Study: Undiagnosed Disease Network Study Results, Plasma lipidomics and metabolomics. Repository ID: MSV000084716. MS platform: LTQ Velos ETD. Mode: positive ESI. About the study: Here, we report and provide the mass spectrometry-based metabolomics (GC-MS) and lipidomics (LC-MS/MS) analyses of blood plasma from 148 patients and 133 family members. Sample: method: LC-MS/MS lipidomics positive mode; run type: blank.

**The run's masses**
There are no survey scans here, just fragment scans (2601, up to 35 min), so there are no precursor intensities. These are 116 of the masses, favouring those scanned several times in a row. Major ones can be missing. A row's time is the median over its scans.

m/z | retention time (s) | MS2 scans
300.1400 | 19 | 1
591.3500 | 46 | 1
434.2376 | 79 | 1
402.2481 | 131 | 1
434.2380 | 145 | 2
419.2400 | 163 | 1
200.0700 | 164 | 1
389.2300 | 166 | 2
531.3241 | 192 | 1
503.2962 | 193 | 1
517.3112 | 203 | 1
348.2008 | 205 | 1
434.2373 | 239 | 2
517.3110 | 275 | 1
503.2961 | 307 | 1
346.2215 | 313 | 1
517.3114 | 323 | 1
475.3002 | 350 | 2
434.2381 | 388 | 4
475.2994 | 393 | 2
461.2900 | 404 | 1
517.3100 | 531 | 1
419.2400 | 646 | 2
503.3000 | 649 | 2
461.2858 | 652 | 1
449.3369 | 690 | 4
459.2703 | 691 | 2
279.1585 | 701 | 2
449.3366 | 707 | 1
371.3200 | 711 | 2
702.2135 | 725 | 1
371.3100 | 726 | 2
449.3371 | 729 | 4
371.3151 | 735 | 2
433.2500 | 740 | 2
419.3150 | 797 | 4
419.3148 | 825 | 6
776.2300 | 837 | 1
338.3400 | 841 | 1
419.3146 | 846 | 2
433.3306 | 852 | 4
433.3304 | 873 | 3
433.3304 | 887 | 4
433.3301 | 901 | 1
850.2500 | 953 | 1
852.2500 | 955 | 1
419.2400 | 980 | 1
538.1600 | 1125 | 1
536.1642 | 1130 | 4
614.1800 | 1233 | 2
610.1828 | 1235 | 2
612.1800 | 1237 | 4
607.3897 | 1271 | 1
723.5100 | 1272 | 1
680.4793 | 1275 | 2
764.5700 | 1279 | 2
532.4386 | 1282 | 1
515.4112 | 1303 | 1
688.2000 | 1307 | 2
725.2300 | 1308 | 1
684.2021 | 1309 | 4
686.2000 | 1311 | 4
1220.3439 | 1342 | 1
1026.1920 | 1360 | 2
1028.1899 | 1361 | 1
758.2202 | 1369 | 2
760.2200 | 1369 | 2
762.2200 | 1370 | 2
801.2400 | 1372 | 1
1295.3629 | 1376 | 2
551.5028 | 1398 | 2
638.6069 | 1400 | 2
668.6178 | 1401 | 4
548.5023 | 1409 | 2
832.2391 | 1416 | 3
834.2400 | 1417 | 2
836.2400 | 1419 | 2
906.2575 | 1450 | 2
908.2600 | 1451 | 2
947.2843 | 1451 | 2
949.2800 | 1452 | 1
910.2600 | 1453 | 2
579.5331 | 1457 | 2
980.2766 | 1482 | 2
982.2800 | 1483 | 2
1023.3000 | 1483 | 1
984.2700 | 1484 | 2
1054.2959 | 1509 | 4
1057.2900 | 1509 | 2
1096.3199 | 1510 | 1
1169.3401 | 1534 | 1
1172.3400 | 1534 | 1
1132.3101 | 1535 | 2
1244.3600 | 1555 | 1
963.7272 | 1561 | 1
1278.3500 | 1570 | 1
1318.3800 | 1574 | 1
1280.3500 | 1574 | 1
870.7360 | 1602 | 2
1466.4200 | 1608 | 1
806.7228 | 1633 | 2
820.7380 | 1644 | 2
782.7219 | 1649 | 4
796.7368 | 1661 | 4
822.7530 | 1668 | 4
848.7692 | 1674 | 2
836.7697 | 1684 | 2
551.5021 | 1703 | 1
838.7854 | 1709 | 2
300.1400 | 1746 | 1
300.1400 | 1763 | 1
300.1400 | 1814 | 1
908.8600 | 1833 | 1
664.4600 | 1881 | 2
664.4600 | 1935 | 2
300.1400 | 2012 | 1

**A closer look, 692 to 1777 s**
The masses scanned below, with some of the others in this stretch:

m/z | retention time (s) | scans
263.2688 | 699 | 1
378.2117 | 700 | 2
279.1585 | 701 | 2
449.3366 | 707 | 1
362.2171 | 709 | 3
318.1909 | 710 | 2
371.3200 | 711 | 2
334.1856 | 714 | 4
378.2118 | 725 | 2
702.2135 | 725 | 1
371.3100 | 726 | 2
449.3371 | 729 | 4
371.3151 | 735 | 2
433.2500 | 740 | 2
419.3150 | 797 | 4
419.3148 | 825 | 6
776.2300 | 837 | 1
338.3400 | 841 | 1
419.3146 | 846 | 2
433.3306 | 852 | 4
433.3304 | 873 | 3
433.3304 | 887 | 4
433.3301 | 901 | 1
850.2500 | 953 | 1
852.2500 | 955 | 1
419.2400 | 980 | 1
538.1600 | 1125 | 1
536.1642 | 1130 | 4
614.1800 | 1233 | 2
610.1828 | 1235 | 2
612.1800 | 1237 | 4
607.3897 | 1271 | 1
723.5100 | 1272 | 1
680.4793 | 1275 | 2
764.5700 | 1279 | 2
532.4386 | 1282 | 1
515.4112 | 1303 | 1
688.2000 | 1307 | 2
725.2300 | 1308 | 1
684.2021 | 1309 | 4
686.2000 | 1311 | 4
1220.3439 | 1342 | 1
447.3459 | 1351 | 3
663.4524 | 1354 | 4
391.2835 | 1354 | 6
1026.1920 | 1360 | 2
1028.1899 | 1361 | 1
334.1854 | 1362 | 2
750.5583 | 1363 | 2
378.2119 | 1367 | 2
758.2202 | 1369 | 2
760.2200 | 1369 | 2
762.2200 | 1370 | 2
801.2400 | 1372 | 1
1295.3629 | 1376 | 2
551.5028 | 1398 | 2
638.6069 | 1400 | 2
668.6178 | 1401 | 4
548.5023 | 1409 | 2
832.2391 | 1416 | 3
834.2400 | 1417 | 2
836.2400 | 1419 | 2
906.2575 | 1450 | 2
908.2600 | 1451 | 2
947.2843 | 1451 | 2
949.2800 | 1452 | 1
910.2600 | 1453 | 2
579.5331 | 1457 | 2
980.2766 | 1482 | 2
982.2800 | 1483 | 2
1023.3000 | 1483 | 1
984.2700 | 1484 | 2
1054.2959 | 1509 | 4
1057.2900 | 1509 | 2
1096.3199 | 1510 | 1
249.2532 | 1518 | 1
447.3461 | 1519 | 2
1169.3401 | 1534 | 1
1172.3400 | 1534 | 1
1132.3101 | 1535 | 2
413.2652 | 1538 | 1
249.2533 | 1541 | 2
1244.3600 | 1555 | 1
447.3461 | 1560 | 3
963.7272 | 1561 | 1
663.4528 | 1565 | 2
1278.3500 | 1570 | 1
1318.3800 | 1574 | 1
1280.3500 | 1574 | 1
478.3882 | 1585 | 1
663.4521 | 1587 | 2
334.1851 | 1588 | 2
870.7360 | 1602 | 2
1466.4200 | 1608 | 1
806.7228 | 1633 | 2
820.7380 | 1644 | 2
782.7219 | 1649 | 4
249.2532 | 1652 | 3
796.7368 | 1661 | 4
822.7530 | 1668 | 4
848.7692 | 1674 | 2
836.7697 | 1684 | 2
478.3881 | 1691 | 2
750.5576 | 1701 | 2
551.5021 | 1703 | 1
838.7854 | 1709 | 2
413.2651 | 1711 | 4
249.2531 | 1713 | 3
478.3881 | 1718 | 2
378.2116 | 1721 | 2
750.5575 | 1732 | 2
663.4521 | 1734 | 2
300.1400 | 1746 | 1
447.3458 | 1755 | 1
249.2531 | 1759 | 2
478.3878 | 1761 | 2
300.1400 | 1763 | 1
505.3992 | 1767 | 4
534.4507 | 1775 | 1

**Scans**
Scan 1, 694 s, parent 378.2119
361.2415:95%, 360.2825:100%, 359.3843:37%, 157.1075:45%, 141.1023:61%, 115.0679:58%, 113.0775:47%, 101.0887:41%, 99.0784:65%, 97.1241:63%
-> By mass alone: 141.1023 C7H13N2O+. No confident formula. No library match.

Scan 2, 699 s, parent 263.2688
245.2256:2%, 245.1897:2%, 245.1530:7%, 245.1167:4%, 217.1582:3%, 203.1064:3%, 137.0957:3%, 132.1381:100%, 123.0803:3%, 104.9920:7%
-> Tentative composition C14H35N2O2+. (p = 0.74).
Annotated peaks:
  132.1381 C7H18NO+ loss of C7H17NO

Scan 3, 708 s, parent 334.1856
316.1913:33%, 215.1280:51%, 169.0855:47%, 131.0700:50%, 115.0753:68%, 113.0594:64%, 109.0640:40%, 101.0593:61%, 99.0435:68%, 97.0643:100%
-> Tentative composition C15H28NO7+. This spectrum alone may not be enough to confirm it. (p = 0.82).
Annotated peaks:
  215.1280 C11H19O4+ loss of C4H9NO3
  169.0855 C9H13O3+ loss of C6H15NO4
  131.0700 C6H11O3+
  115.0753 C6H11O2+
  113.0594 C6H9O2+
  109.0640 C7H9O+
  101.0593 C5H9O2+
  99.0435 C5H7O2+
  97.0643 C6H9O+

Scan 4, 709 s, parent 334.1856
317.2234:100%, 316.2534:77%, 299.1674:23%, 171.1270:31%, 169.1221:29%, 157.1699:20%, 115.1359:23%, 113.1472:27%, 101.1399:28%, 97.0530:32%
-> By mass alone: 169.1221 C10H17O2+, 157.1699 C9H21N2+. No confident formula. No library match.

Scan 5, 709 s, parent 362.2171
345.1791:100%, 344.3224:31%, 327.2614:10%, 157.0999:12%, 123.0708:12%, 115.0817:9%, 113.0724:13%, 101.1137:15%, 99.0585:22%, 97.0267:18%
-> Ion formula C17H32NO7+; adduct and structure open. A better scan would help confirm this.

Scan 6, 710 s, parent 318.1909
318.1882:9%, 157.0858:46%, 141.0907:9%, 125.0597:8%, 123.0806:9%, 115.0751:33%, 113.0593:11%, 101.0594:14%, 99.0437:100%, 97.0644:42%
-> Likely formula C15H24O6 ([M+NH4]+, ion C15H28NO6+). (p = 0.87).
Chance of each structure for C15H24O6 [M+NH4]+:
  CC=COC1C(C2COC(C)(C)O2)OC2OC(C)(C)OC21, p=0.11
  not listed, p=0.89
Annotated peaks:
  318.1882 precursor
  157.0858 C8H13O3+ loss of C7H15NO3
  141.0907 C8H13O2+ loss of C7H15NO4
  125.0597 C7H9O2+ loss of C8H19NO4
  123.0806 C8H11O+ loss of C7H17NO5
  115.0751 C6H11O2+
  113.0593 C6H9O2+
  101.0594 C5H9O2+
  99.0437 C5H7O2+
  97.0644 C6H9O+

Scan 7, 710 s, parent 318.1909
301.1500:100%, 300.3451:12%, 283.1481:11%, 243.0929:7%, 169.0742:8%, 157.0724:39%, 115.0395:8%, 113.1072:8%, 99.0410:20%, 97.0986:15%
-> Ion formula C15H28NO6+; adduct and structure open. A better scan would help confirm this.

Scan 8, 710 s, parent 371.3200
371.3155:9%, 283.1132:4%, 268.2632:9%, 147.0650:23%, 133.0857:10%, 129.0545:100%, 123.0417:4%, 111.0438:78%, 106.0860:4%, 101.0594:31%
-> Reads as siloxane background ion. A better scan would help confirm this. (p = 0.93)

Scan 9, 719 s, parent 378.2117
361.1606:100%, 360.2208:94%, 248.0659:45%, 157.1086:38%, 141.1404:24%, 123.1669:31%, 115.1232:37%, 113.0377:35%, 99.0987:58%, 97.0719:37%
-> By mass alone: 157.1086 C6H13N4O+, 115.1232 C6H15N2+. No confident formula. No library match.

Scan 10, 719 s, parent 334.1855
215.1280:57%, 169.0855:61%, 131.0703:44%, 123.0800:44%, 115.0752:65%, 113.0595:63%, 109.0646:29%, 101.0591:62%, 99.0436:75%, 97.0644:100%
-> Likely formula C15H24O7 ([M+NH4]+, ion C15H28NO7+). A better scan would help confirm this. (p = 0.75).
Annotated peaks:
  215.1280 C11H19O4+ loss of C4H9NO3
  169.0855 C9H13O3+ loss of C6H15NO4
  131.0703 C6H11O3+
  123.0800 C8H11O+
  115.0752 C6H11O2+
  113.0595 C6H9O2+
  109.0646 C7H9O+
  101.0591 C5H9O2+
  99.0436 C5H7O2+
  97.0644 C6H9O+

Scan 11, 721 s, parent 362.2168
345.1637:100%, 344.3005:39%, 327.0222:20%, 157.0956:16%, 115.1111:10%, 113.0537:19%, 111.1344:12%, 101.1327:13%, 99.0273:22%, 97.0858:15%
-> Ion formula C17H32NO7+; adduct and structure open. A better scan would help confirm this. Some main peaks are unassigned, so the spectrum may be mixed.

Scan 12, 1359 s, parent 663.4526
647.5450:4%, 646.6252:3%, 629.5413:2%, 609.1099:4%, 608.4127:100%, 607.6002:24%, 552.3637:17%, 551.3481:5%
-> [M+H]+ of C42H63O4P, probably Tris(2,4-di-tert-butylphenyl)phosphate, CC(C)(C)c1ccc(OP(=O)(Oc2ccc(C(C)(C)C)cc2C(C)(C)C)Oc2ccc(C(C)(C)C)cc2C(C)(C)C)c(C(C)(C)C)c1. A better scan would help confirm this. (p = 0.77).
Chance of each structure for C42H63O4P [M+H]+:
  Tris(2,4-di-tert-butylphenyl)phosphate, CC(C)(C)c1ccc(OP(=O)(Oc2ccc(C(C)(C)C)cc2C(C)(C)C)Oc2ccc(C(C)(C)C)cc2C(C)(C)C)c(C(C)(C)C)c1, p=0.77
  not listed, p=0.23

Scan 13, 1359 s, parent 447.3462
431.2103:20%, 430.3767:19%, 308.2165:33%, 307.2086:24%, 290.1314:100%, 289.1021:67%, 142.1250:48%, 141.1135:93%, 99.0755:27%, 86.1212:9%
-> Tentative composition C28H47O4+. A better scan would help confirm this. Some main peaks are unassigned, so the spectrum may be mixed.

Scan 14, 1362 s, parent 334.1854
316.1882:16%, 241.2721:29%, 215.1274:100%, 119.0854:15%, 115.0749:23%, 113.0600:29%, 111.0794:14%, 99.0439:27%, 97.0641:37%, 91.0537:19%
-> Tentative composition C15H28NO7+. This spectrum alone may not be enough to confirm it. (p = 0.82).
Annotated peaks:
  215.1274 C11H19O4+ loss of C4H9NO3
  119.0854 C9H11+
  115.0749 C6H11O2+
  113.0600 C6H9O2+
  111.0794 C7H11O+
  99.0439 C5H7O2+
  97.0641 C6H9O+
  91.0537 C7H7+

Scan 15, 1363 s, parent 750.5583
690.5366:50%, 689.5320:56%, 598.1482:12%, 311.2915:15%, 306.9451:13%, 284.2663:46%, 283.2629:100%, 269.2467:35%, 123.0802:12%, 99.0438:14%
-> Losses from the precursor: C2H4O2 to 690.5366. By mass alone: 123.0802 C8H11O+, 99.0438 C5H7O2+. No confident formula. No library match.

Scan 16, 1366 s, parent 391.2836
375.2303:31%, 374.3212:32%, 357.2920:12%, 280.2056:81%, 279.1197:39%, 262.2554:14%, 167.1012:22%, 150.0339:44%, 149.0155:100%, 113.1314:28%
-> Tentative composition C24H39O4+. A better scan would help confirm this. Some main peaks are unassigned, so the spectrum may be mixed.

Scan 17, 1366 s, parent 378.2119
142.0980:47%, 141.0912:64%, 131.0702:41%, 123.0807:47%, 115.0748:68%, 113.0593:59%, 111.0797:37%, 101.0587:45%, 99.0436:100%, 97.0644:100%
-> Tentative composition C17H32NO8+. A better scan would help confirm this. (p = 0.79).
Annotated peaks:
  141.0912 C8H13O2+
  131.0702 C6H11O3+
  123.0807 C8H11O+
  115.0748 C6H11O2+
  113.0593 C6H9O2+
  111.0797 C7H11O+
  101.0587 C5H9O2+
  99.0436 C5H7O2+
  97.0644 C6H9O+

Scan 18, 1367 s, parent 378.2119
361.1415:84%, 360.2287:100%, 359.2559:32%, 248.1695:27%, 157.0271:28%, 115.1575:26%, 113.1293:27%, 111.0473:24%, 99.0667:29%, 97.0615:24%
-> Tentative composition C17H32NO8+. A better scan would help confirm this. Some main peaks are unassigned, so the spectrum may be mixed.

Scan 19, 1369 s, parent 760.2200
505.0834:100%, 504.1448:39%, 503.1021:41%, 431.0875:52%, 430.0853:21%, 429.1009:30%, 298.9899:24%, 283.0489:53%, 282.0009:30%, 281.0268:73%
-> Reads as siloxane background ion. A better scan would help confirm this. (p = 0.93)

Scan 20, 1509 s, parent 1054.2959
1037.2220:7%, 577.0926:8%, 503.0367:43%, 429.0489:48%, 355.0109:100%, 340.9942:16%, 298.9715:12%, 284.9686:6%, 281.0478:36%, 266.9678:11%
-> Reads as siloxane background ion. A better scan would help confirm this. (p = 0.93)

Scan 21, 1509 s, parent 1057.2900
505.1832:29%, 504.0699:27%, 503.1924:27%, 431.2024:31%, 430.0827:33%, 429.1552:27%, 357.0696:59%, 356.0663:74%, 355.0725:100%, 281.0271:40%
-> Reads as siloxane background ion. A better scan would help confirm this. (p = 0.93)

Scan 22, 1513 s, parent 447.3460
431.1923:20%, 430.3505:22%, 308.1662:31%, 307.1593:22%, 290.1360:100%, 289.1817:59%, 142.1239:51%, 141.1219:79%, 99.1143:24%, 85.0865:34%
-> Tentative composition C28H47O4+. A better scan would help confirm this. Some main peaks are unassigned, so the spectrum may be mixed.

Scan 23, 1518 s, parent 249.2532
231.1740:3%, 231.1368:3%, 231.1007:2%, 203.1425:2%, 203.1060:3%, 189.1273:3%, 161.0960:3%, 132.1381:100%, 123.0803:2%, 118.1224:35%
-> By mass alone: 132.1381 C7H18NO+, 118.1224 C6H16NO+. No confident formula. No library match.

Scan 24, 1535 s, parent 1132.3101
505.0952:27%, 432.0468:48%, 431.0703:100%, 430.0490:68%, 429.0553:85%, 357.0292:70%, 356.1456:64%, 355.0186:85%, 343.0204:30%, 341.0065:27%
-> Reads as siloxane background ion. A better scan would help confirm this. (p = 0.93)

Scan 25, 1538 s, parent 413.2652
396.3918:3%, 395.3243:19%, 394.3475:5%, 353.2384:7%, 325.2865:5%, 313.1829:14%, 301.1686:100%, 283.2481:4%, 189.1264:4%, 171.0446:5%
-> Ion formula C24H38NaO4+; adduct and structure open. Another ion of the same compound would help confirm this.

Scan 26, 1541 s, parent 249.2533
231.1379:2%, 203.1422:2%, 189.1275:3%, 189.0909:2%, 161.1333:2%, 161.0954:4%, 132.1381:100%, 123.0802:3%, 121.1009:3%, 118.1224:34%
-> By mass alone: 132.1381 C7H18NO+, 118.1224 C6H16NO+. No confident formula. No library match.

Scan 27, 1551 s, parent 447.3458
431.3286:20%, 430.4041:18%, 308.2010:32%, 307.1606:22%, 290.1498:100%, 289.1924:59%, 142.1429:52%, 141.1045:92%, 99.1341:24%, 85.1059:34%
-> Tentative composition C28H47O4+. A better scan would help confirm this. Some main peaks are unassigned, so the spectrum may be mixed.

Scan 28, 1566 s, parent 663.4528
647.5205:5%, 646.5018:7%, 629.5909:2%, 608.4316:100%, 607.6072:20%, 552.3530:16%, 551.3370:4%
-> Tentative composition C42H64O4P+. A better scan would help confirm this.

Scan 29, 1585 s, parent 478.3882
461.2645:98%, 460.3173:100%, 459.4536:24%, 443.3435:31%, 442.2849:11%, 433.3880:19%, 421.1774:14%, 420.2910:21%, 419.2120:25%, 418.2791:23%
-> Tentative composition C29H52NO4+. A better scan would help confirm this.

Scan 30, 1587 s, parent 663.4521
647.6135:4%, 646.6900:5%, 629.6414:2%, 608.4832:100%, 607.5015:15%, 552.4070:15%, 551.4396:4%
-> Tentative composition C42H64O4P+. A better scan would help confirm this.

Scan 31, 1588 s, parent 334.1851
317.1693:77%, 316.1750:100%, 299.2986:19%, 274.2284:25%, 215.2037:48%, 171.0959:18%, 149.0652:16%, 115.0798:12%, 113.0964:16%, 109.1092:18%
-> Losses from the precursor: H2O to 316.1750. By mass alone: 113.0964 C7H13O+. No confident formula. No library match.

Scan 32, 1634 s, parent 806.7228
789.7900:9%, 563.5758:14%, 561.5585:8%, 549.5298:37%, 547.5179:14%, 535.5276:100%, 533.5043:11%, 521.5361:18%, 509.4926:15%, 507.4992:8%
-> Ion formula C50H96NO6+; adduct and structure open. A better scan would help confirm this.

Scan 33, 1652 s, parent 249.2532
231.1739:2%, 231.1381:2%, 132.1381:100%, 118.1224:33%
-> By mass alone: 132.1381 C7H18NO+, 118.1224 C6H16NO+. No confident formula. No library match.

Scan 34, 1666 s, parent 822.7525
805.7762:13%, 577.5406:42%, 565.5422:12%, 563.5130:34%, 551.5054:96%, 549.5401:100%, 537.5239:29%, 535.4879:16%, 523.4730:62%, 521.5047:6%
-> Ion formula C51H100NO6+; adduct and structure open.

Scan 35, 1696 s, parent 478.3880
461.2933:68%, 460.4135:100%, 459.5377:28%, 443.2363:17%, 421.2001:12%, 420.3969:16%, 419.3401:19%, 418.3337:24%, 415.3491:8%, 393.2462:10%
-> Tentative composition C29H52NO4+. A better scan would help confirm this.

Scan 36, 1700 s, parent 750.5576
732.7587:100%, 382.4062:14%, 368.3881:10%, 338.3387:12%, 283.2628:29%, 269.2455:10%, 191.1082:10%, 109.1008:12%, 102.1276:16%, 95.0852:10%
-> By mass alone: 109.1008 C8H13+, 102.1276 C6H16N+, 95.0852 C7H11+. No confident formula. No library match.

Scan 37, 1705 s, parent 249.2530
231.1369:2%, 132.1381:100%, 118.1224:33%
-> By mass alone: 132.1381 C7H18NO+, 118.1224 C6H16NO+. No confident formula. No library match.

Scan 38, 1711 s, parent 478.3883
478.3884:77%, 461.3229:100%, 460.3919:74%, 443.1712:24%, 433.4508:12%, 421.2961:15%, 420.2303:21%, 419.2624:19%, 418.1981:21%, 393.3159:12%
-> Ion formula C29H52NO4+; adduct and structure open. A better scan would help confirm this. Some main peaks are unassigned, so the spectrum may be mixed.

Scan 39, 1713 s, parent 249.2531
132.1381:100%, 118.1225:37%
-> By mass alone: 132.1381 C7H18NO+, 118.1225 C6H16NO+. No confident formula. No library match.

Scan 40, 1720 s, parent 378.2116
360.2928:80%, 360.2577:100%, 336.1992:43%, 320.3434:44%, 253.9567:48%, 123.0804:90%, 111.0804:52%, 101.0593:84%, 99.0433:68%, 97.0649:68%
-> Tentative composition C17H32NO8+. This spectrum alone may not be enough to confirm it. (p = 0.68).
Chance of each structure for C17H28O8 [M+NH4]+:
  C(OCC(COCC1CO1)(COCC1CO1)COCC1CO1)C1CO1, p=0.15
  not listed, p=0.85
Annotated peaks:
  123.0804 C8H11O+
  111.0804 C7H11O+
  101.0593 C5H9O2+
  99.0433 C5H7O2+
  97.0649 C6H9O+

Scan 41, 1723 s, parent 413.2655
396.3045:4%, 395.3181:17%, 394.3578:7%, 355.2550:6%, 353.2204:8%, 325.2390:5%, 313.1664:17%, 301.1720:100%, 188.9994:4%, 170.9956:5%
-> Ion formula C24H38NaO4+; adduct and structure open. A better scan would help confirm this.

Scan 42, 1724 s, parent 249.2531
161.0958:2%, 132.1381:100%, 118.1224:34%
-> By mass alone: 132.1381 C7H18NO+, 118.1224 C6H16NO+. No confident formula. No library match.

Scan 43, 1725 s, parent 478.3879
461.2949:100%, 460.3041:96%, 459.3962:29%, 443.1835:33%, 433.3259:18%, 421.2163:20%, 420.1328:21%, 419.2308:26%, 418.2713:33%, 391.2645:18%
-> Tentative composition C29H52NO4+. A better scan would help confirm this. Some main peaks are unassigned, so the spectrum may be mixed.

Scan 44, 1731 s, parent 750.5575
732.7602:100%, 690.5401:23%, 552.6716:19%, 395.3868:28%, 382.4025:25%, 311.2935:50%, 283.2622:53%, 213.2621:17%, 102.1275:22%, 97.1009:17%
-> By mass alone: 102.1275 C6H16N+, 97.1009 C7H13+. No confident formula. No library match.

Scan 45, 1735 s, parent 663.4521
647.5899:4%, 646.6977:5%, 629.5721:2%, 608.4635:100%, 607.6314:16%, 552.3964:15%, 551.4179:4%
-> Ion formula C42H64O4P+; adduct and structure open. A better scan would help confirm this. Some main peaks are unassigned, so the spectrum may be mixed.

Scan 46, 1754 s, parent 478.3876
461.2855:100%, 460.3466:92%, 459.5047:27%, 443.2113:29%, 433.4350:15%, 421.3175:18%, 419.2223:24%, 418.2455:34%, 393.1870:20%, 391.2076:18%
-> Tentative composition C29H52NO4+. A better scan would help confirm this. Some main peaks are unassigned, so the spectrum may be mixed.

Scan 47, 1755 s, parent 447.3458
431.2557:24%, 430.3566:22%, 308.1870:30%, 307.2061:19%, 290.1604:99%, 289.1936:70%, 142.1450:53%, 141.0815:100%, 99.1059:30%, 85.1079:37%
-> Ion formula C28H47O4+; adduct and structure open. A better scan would help confirm this. Some main peaks are unassigned, so the spectrum may be mixed.

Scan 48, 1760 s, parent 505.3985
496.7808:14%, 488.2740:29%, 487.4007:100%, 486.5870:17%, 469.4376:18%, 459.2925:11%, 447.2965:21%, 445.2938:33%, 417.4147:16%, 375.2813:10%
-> Tentative composition C30H53N2O4+. A better scan would help confirm this.

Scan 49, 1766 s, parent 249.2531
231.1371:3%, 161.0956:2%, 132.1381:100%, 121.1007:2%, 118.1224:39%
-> By mass alone: 132.1381 C7H18NO+, 118.1224 C6H16NO+. No confident formula. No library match.

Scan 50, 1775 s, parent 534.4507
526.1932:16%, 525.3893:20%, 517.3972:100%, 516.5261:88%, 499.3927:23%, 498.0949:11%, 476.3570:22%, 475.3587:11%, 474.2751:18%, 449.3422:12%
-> Tentative composition C33H60NO4+. A better scan would help confirm this. Some main peaks are unassigned, so the spectrum may be mixed.

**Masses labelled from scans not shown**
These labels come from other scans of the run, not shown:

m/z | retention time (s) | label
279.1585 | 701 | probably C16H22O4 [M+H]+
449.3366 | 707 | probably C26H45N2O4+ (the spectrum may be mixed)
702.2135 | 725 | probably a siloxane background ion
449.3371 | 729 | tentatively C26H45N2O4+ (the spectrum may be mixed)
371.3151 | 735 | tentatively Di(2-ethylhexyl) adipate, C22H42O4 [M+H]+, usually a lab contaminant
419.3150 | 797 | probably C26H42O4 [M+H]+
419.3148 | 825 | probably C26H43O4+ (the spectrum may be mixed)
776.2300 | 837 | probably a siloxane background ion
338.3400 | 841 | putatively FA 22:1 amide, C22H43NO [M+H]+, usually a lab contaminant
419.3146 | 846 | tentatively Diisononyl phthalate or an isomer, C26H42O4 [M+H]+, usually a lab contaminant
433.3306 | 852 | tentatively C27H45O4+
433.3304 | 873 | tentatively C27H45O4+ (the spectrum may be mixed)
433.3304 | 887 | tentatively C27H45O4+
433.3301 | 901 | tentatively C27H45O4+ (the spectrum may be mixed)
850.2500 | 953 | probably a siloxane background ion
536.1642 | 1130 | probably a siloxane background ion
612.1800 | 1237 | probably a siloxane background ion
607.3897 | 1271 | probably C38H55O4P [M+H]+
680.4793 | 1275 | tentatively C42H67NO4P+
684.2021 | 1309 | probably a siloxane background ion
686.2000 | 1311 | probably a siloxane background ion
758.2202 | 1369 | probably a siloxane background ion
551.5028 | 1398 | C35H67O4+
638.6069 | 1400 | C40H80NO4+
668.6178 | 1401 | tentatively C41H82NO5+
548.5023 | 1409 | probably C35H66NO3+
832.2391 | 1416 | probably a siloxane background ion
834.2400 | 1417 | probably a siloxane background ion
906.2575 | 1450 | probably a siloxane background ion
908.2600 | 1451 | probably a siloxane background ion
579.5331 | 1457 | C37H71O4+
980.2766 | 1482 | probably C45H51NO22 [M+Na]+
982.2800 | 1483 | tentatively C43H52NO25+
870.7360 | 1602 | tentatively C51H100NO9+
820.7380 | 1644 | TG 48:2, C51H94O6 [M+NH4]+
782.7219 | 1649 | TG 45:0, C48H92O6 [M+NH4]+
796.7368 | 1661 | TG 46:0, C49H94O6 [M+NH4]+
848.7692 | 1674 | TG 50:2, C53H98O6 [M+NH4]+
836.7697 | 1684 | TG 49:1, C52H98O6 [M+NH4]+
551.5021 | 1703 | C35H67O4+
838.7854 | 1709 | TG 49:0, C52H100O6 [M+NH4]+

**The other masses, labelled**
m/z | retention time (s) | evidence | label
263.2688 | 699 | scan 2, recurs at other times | tentatively C14H35N2O2+ (perhaps background, or a peak's tail)
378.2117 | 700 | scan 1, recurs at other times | unlabelled (perhaps background, or a peak's tail)
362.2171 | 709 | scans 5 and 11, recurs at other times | probably C17H32NO7+ (perhaps background, or a peak's tail)
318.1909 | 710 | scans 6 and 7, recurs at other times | probably C15H24O6 [M+NH4]+ (perhaps background, or a peak's tail)
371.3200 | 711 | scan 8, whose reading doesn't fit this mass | unlabelled
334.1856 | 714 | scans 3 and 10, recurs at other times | probably C15H24O7 [M+NH4]+ (perhaps background, or a peak's tail)
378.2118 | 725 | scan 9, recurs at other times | unlabelled (perhaps background, or a peak's tail)
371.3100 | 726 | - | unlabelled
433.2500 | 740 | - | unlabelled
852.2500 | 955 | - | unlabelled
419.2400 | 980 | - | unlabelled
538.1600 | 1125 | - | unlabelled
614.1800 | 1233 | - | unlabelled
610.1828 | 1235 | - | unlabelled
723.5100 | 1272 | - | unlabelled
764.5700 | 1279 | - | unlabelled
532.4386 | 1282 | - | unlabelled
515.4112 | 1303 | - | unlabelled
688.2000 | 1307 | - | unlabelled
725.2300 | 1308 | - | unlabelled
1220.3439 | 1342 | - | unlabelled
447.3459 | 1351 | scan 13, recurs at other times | tentatively C28H47O4+ (the spectrum may be mixed) (perhaps background, or a peak's tail)
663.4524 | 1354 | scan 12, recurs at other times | likely Tris(2,4-di-tert-butylphenyl)phosphate, C42H63O4P [M+H]+, usually a lab contaminant (perhaps background, or a peak's tail)
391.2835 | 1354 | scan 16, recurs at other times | tentatively C24H39O4+ (the spectrum may be mixed) (perhaps background, or a peak's tail)
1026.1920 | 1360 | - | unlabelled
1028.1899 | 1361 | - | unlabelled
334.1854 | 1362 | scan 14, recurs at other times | tentatively C15H28NO7+ (perhaps background, or a peak's tail)
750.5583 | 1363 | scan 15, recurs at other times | unlabelled (perhaps background, or a peak's tail)
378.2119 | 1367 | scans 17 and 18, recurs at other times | tentatively C17H32NO8+ (perhaps background, or a peak's tail)
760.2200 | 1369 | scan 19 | probably a siloxane background ion
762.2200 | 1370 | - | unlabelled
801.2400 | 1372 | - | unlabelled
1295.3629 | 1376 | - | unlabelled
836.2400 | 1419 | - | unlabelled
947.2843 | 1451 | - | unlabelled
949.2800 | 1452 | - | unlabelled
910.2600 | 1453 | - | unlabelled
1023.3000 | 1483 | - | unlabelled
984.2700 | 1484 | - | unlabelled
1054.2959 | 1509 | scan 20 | probably a siloxane background ion
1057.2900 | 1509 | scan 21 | probably a siloxane background ion
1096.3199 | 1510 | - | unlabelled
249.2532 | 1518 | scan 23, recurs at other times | unlabelled (perhaps background, or a peak's tail)
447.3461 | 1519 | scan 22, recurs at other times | tentatively C28H47O4+ (the spectrum may be mixed) (perhaps background, or a peak's tail)
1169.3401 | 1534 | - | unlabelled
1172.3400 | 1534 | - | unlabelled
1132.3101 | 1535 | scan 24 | probably a siloxane background ion
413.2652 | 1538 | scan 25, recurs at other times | probably C24H38NaO4+ (perhaps background, or a peak's tail)
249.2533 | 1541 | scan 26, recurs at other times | unlabelled (perhaps background, or a peak's tail)
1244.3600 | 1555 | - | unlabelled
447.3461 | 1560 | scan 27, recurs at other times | tentatively C28H47O4+ (the spectrum may be mixed) (perhaps background, or a peak's tail)
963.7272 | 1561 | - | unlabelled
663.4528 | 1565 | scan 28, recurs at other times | tentatively C42H64O4P+ (perhaps background, or a peak's tail)
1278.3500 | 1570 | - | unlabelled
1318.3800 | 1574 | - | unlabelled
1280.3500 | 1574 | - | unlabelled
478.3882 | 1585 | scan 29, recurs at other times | tentatively C29H52NO4+ (perhaps background, or a peak's tail)
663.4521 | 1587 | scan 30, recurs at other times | tentatively C42H64O4P+ (perhaps background, or a peak's tail)
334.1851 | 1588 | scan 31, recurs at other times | unlabelled (perhaps background, or a peak's tail)
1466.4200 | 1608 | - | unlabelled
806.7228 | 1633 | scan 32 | probably C50H96NO6+
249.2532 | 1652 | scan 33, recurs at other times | unlabelled (perhaps background, or a peak's tail)
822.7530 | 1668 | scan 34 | probably C51H100NO6+
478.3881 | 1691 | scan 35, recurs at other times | tentatively C29H52NO4+ (perhaps background, or a peak's tail)
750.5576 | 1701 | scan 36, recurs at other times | unlabelled (perhaps background, or a peak's tail)
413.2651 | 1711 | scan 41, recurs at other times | probably C24H38NaO4+ (perhaps background, or a peak's tail)
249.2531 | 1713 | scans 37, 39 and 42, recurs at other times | unlabelled (perhaps background, or a peak's tail)
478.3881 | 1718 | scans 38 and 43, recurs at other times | probably C29H52NO4+ (the spectrum may be mixed) (perhaps background, or a peak's tail)
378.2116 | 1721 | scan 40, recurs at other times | tentatively C17H32NO8+ (perhaps background, or a peak's tail)
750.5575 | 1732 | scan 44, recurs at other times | unlabelled (perhaps background, or a peak's tail)
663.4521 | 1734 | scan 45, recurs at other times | probably C42H64O4P+ (the spectrum may be mixed) (perhaps background, or a peak's tail)
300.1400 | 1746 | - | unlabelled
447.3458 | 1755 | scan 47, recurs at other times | probably C28H47O4+ (the spectrum may be mixed) (perhaps background, or a peak's tail)
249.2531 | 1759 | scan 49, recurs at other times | unlabelled (perhaps background, or a peak's tail)
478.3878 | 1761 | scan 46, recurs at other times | tentatively C29H52NO4+ (the spectrum may be mixed) (perhaps background, or a peak's tail)
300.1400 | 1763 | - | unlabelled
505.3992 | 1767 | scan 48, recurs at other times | tentatively C30H53N2O4+ (perhaps background, or a peak's tail)
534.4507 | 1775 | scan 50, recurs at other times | tentatively C33H60NO4+ (the spectrum may be mixed) (perhaps background, or a peak's tail)